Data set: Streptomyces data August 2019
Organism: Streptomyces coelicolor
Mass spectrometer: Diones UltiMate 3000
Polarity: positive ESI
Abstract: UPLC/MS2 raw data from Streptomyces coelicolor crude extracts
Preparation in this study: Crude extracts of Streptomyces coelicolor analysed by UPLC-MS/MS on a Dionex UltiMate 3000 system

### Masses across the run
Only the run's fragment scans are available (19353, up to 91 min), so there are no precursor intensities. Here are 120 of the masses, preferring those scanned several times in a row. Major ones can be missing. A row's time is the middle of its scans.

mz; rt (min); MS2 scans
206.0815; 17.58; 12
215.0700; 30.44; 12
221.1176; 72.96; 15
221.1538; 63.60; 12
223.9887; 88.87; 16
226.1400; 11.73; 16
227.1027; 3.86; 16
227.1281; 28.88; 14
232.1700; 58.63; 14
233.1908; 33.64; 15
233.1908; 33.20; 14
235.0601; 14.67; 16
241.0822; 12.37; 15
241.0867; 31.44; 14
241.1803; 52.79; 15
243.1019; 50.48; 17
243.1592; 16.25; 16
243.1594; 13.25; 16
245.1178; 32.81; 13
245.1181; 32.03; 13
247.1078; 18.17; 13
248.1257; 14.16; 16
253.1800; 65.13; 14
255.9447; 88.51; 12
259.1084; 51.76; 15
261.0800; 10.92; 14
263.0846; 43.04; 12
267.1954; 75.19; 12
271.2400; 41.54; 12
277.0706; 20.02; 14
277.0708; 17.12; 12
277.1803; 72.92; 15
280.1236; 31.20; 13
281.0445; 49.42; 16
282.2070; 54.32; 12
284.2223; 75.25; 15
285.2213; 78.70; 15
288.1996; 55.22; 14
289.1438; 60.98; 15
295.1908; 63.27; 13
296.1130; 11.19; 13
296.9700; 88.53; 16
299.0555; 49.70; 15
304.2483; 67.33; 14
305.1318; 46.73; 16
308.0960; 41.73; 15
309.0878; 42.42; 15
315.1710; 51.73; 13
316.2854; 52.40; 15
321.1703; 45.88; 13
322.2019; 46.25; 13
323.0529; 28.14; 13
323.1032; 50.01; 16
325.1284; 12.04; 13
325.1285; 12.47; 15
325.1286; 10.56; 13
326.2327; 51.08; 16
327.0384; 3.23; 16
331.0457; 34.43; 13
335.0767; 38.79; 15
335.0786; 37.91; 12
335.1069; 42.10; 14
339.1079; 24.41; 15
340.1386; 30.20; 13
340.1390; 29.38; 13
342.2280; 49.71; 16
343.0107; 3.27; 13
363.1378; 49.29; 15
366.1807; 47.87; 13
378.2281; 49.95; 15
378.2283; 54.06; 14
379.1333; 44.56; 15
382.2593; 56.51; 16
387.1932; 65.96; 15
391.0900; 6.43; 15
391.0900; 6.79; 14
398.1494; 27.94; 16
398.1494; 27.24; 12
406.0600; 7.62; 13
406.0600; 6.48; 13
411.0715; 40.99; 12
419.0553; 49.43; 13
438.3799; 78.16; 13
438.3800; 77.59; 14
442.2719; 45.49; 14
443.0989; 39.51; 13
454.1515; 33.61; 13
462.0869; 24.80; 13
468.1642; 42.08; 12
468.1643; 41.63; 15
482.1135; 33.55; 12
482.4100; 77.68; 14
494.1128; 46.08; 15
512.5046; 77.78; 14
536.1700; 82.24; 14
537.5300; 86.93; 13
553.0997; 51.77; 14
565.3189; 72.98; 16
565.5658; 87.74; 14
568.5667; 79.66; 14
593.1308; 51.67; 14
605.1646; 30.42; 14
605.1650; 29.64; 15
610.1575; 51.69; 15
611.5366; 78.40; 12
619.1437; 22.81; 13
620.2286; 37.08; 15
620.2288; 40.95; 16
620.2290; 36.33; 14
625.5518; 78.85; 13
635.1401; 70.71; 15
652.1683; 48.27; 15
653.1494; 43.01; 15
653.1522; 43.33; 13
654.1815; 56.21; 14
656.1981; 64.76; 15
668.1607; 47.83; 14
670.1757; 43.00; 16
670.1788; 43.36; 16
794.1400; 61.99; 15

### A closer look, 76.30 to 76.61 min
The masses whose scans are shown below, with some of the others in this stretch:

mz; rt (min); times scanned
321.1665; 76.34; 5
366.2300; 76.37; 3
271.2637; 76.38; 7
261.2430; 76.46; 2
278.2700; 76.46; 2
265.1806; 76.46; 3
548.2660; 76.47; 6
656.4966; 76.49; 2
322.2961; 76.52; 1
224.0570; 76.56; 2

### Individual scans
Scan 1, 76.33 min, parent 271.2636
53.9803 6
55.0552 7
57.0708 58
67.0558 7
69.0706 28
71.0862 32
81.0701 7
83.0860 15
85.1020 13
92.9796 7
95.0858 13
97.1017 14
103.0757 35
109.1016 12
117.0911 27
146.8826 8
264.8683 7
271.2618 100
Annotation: C17H35O2+; most likely C17H34O2 as [M+H]+. No structure assigned.
Chance of each structure for C17H34O2 [M+H]+: Methyl hexadecanoate, CCCCCCCCCCCCCCCC(=O)OC (37%) | not listed (63%)
Fragment ions: m/z 69.0706 C5H9+ | m/z 71.0862 C5H11+ | m/z 81.0701 C6H9+ | m/z 83.0860 C6H11+ | m/z 85.1020 C6H13+ | m/z 95.0858 C7H11+ | m/z 97.1017 C7H13+ | m/z 103.0757 C5H11O2+ | m/z 109.1016 C8H13+ | m/z 117.0911 C6H13O2+ | m/z 271.2618 precursor

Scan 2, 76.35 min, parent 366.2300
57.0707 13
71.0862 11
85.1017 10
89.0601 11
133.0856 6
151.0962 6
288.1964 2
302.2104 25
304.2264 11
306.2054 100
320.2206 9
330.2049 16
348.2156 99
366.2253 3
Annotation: C20H32NO5+; most likely C20H31NO5 as [M+H]+. No structure assigned.
Fragment ions: m/z 57.0707 C4H9+ | m/z 71.0862 C5H11+ | m/z 85.1017 C6H13+ | m/z 151.0962 C6H15O4+ | m/z 302.2104 C19H28NO2+ | m/z 304.2264 C19H30NO2+ | m/z 306.2054 C18H28NO3+ | m/z 320.2206 C19H30NO3+ | m/z 330.2049 C20H28NO3+ | m/z 348.2156 C20H30NO4+ | m/z 366.2253 precursor

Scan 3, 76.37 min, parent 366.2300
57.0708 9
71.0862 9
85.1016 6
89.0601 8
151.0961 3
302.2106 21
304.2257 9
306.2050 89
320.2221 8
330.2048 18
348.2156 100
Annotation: C20H32NO5+; most likely C20H31NO5 as [M+H]+. No structure assigned.
Fragment ions: m/z 71.0862 C5H11+ | m/z 85.1016 C6H13+ | m/z 302.2106 C19H28NO2+ | m/z 304.2257 C19H30NO2+ | m/z 306.2050 C18H28NO3+ | m/z 320.2221 C19H30NO3+ | m/z 330.2048 C20H28NO3+ | m/z 348.2156 C20H30NO4+

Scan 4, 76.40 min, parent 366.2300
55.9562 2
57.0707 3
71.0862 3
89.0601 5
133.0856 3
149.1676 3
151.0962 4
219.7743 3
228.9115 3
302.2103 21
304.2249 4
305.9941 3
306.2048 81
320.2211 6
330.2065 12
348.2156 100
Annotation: C20H32NO5+; most likely C20H31NO5 as [M+H]+. No structure assigned.
Fragment ions: m/z 302.2103 C19H28NO2+ | m/z 306.2048 C18H28NO3+ | m/z 320.2211 C19H30NO3+ | m/z 330.2065 C20H28NO3+ | m/z 348.2156 C20H30NO4+

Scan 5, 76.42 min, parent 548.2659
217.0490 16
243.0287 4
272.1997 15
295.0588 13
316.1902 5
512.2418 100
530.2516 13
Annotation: Tentative formulas, best first: C32H38NO7+, score 0.60. Assuming C32H38NO7+: peaks explained: 530.2516 C32H36NO6+, 512.2418 C32H34NO5+, 316.1902 C19H26NO3+, 295.0588 C17H11O5+, 272.1997 C18H26NO+, 243.0287 C13H7O5+, 217.0490 C12H9O4+. Mass differences fit 2 H2O to 512.2418.

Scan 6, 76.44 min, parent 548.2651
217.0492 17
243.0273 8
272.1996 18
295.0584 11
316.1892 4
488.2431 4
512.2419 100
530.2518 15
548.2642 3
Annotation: Tentative formulas, best first: C32H38NO7+, score 0.86. Assuming C32H38NO7+: fragment formulas: 530.2518 C32H36NO6+, 512.2419 C32H34NO5+, 488.2431 C30H34NO5+, 295.0584 C17H11O5+, 272.1996 C18H26NO+, 243.0273 C13H7O5+, 217.0492 C12H9O4+. Mass differences fit H2O to 530.2518, 2 H2O to 512.2419.

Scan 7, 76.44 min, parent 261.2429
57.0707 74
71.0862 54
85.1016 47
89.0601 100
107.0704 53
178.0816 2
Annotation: [M+H]+ of C15H32O3; probably 2-(2-undecoxyethoxy)ethanol, CCCCCCCCCCCOCCOCCO or a near isomer.
Fragment ions: m/z 57.0707 C4H9+ | m/z 71.0862 C5H11+ | m/z 85.1016 C6H13+ | m/z 107.0704 C4H11O3+

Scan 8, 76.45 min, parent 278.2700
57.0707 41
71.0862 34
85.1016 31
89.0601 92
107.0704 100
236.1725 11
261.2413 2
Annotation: Comes out with scan 7, and the two masses fit one molecule, C15H32O3, as [M+H]+ there and [M+NH4]+ here. So this ion is probably C15H36NO3+.
Chance of each structure for C15H32O3 [M+NH4]+: 2-(2-undecoxyethoxy)ethanol, CCCCCCCCCCCOCCOCCO (40%) | 2-[2-(9-methyldecoxy)ethoxy]ethanol, CC(C)CCCCCCCCOCCOCCO (5%) | not listed (55%)
Fragment ions: m/z 57.0707 C4H9+ | m/z 71.0862 C5H11+ | m/z 85.1016 C6H13+ | m/z 107.0704 C4H11O3+

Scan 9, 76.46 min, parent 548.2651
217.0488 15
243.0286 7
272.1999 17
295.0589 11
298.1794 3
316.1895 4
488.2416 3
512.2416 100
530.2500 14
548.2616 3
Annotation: Tentative formulas, best first: C32H38NO7+, score 0.57. The first would be C32H37NO7 as [M+H]+. Assuming C32H38NO7+: fragment formulas: 530.2500 C32H36NO6+, 512.2416 C32H34NO5+, 295.0589 C17H11O5+, 272.1999 C18H26NO+, 243.0286 C13H7O5+, 217.0488 C12H9O4+. Mass differences fit 2 H2O to 512.2416.

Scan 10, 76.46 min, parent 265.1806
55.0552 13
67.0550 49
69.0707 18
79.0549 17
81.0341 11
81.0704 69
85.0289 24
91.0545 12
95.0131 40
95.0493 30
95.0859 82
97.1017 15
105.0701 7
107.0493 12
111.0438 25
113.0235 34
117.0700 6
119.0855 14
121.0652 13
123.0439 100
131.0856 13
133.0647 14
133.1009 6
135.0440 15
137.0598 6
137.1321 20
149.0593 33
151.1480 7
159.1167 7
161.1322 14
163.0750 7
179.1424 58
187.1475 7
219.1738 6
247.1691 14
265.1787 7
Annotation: The ion is C16H25O3+.
Fragment ions: m/z 67.0550 C5H7+ | m/z 69.0707 C5H9+ | m/z 79.0549 C6H7+ | m/z 81.0341 C5H5O+ | m/z 81.0704 C6H9+ | m/z 85.0289 C4H5O2+ | m/z 91.0545 C7H7+ | m/z 95.0131 C5H3O2+ | m/z 95.0493 C6H7O+ | m/z 95.0859 C7H11+ | m/z 97.1017 C7H13+ | m/z 105.0701 C8H9+ | m/z 107.0493 C7H7O+ | m/z 111.0438 C6H7O2+ | m/z 113.0235 C5H5O3+ | m/z 117.0700 C9H9+ | m/z 119.0855 C9H11+ | m/z 121.0652 C8H9O+ | m/z 123.0439 C7H7O2+ | m/z 131.0856 C10H11+ | m/z 133.0647 C9H9O+ | m/z 133.1009 C10H13+ | m/z 135.0440 C8H7O2+ | m/z 137.0598 C8H9O2+ | m/z 137.1321 C10H17+ | m/z 149.0593 C9H9O2+ | m/z 151.1480 C11H19+ | m/z 159.1167 C12H15+ | m/z 161.1322 C12H17+ | m/z 163.0750 C10H11O2+ | m/z 179.1424 C12H19O+ | m/z 187.1475 C14H19+ | m/z 219.1738 C15H23O+ | m/z 247.1691 C16H23O2+ | m/z 265.1787 precursor

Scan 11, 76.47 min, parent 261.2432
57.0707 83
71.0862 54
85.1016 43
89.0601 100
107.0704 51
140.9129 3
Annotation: [M+H]+ of C15H32O3; probably 2-(2-undecoxyethoxy)ethanol, CCCCCCCCCCCOCCOCCO or a near isomer. Class: Organooxygen compounds.
Fragment ions: m/z 57.0707 C4H9+ | m/z 71.0862 C5H11+ | m/z 85.1016 C6H13+ | m/z 107.0704 C4H11O3+

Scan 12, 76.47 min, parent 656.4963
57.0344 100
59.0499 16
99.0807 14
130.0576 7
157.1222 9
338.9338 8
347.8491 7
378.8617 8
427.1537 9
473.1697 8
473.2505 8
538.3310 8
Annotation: Fragments with one fitting formula: 157.1222 C9H17O2+, 99.0807 C6H11O+, 59.0499 C3H7O+.

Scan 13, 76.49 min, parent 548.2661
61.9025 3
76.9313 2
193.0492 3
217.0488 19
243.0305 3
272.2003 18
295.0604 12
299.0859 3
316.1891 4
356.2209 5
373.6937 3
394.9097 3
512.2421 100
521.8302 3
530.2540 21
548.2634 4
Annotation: Tentative formulas, best first: C32H38NO7+, score 0.68. Assuming C32H38NO7+: fragment formulas: 530.2540 C32H36NO6+, 512.2421 C32H34NO5+, 356.2209 C22H30NO3+, 295.0604 C17H11O5+, 272.2003 C18H26NO+, 217.0488 C12H9O4+. Mass differences fit H2O to 530.2540, 2 H2O to 512.2421.

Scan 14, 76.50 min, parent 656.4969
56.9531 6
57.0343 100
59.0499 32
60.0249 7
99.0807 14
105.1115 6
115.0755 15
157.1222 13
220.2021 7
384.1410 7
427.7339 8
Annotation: C33H70NO11+; most likely C33H66O11 as [M+NH4]+. No structure assigned.
Chance of each structure for C33H66O11 [M+NH4]+: C=CCOCC(C)OCC(C)OCC(C)OCC(C)OCC(C)OCC(C)OCC(C)OCC(C)OCC(C)OCC(C)O (in silico) (10%) | C=CCOC(C)COC(C)COC(C)COC(C)COC(C)COC(C)COC(C)COC(C)COC(C)COC(C)CO (in silico) (8%) | CCC(C)(C)C(=O)OCC(C)OCC(C)OCC(C)OCC(C)OCC(C)OCC(C)OCC(C)OCC(C)OCC(C)O (3%) | C=CCOCCCOCCCOCCCOCCCOCCCOCCCOCCCOCCCOCCCOCC(C)O (3%) | not listed (76%)
Fragment ions: m/z 57.0343 C3H5O+ | m/z 59.0499 C3H7O+ | m/z 99.0807 C6H11O+ | m/z 115.0755 C6H11O2+ | m/z 157.1222 C9H17O2+

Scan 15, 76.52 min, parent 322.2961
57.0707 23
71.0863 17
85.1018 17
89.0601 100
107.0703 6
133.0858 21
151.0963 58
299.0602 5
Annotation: [M+NH4]+ of C17H36O4; probably 2-[2-(2-undecoxyethoxy)ethoxy]ethanol, CCCCCCCCCCCOCCOCCOCCO or a near isomer.
Fragment ions: m/z 57.0707 C4H9+ | m/z 71.0863 C5H11+ | m/z 85.1018 C6H13+ | m/z 107.0703 C4H11O3+ | m/z 151.0963 C6H15O4+

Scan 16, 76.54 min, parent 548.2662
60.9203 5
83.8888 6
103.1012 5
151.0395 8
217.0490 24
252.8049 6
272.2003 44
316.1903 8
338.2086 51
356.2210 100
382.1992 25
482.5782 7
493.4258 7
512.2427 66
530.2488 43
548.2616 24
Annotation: Tentative formulas, best first: C32H38NO7+, score 0.23. Mass differences fit 2 H2O to 512.2427.

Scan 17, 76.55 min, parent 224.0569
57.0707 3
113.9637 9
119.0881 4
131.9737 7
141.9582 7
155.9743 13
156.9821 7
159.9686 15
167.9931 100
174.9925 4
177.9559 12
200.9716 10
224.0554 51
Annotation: Best ion formula, uncertain: C11H14NS2+. This spectrum alone may not be enough to confirm it.
Chance of each structure for C11H13NS2 [M+H]+: Butylcaptax, CCCCSc1nc2ccccc2s1 (13%) | 2-tert-butylsulfanyl-1,3-benzothiazole, CC(C)(C)Sc1nc2ccccc2s1 (4%) | 2-(2-methylpropylsulfanyl)-1,3-benzothiazole, CC(C)CSc1nc2ccccc2s1 (3%) | not listed (80%)
Fragment ions: m/z 167.9931 C7H6NS2+ | m/z 224.0554 precursor

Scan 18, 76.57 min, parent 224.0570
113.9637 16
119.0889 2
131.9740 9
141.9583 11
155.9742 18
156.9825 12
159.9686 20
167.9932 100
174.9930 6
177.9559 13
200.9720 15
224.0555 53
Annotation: Best ion formula, uncertain: C11H14NS2+. This spectrum alone may not be enough to confirm it.

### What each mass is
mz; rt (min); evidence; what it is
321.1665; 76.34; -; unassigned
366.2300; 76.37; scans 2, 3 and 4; probably C20H31NO5 [M+H]+
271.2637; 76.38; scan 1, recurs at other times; probably C17H34O2 [M+H]+ (perhaps background, or a peak's tail)
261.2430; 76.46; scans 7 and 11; likely 2-(2-undecoxyethoxy)ethanol or an isomer, C15H32O3 [M+H]+, usually a lab contaminant
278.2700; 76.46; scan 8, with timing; probably [M+NH4]+ of the molecule that gives 261.2430 (likely 2-(2-undecoxyethoxy)ethanol or an isomer), usually a lab contaminant
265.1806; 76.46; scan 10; C16H25O3+
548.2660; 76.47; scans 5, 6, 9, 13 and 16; unassigned
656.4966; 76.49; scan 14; probably C33H66O11 [M+NH4]+
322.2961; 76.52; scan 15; likely 2-[2-(2-undecoxyethoxy)ethoxy]ethanol or an isomer, C17H36O4 [M+NH4]+, usually a lab contaminant
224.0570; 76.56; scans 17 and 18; tentatively C11H14NS2+

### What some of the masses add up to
- At 76.46 min, 2 masses probably come from one molecule, likely 2-(2-undecoxyethoxy)ethanol or an isomer (C15H32O3), usually a lab contaminant: 261.2430 [M+H]+ and 278.2700 [M+NH4]+.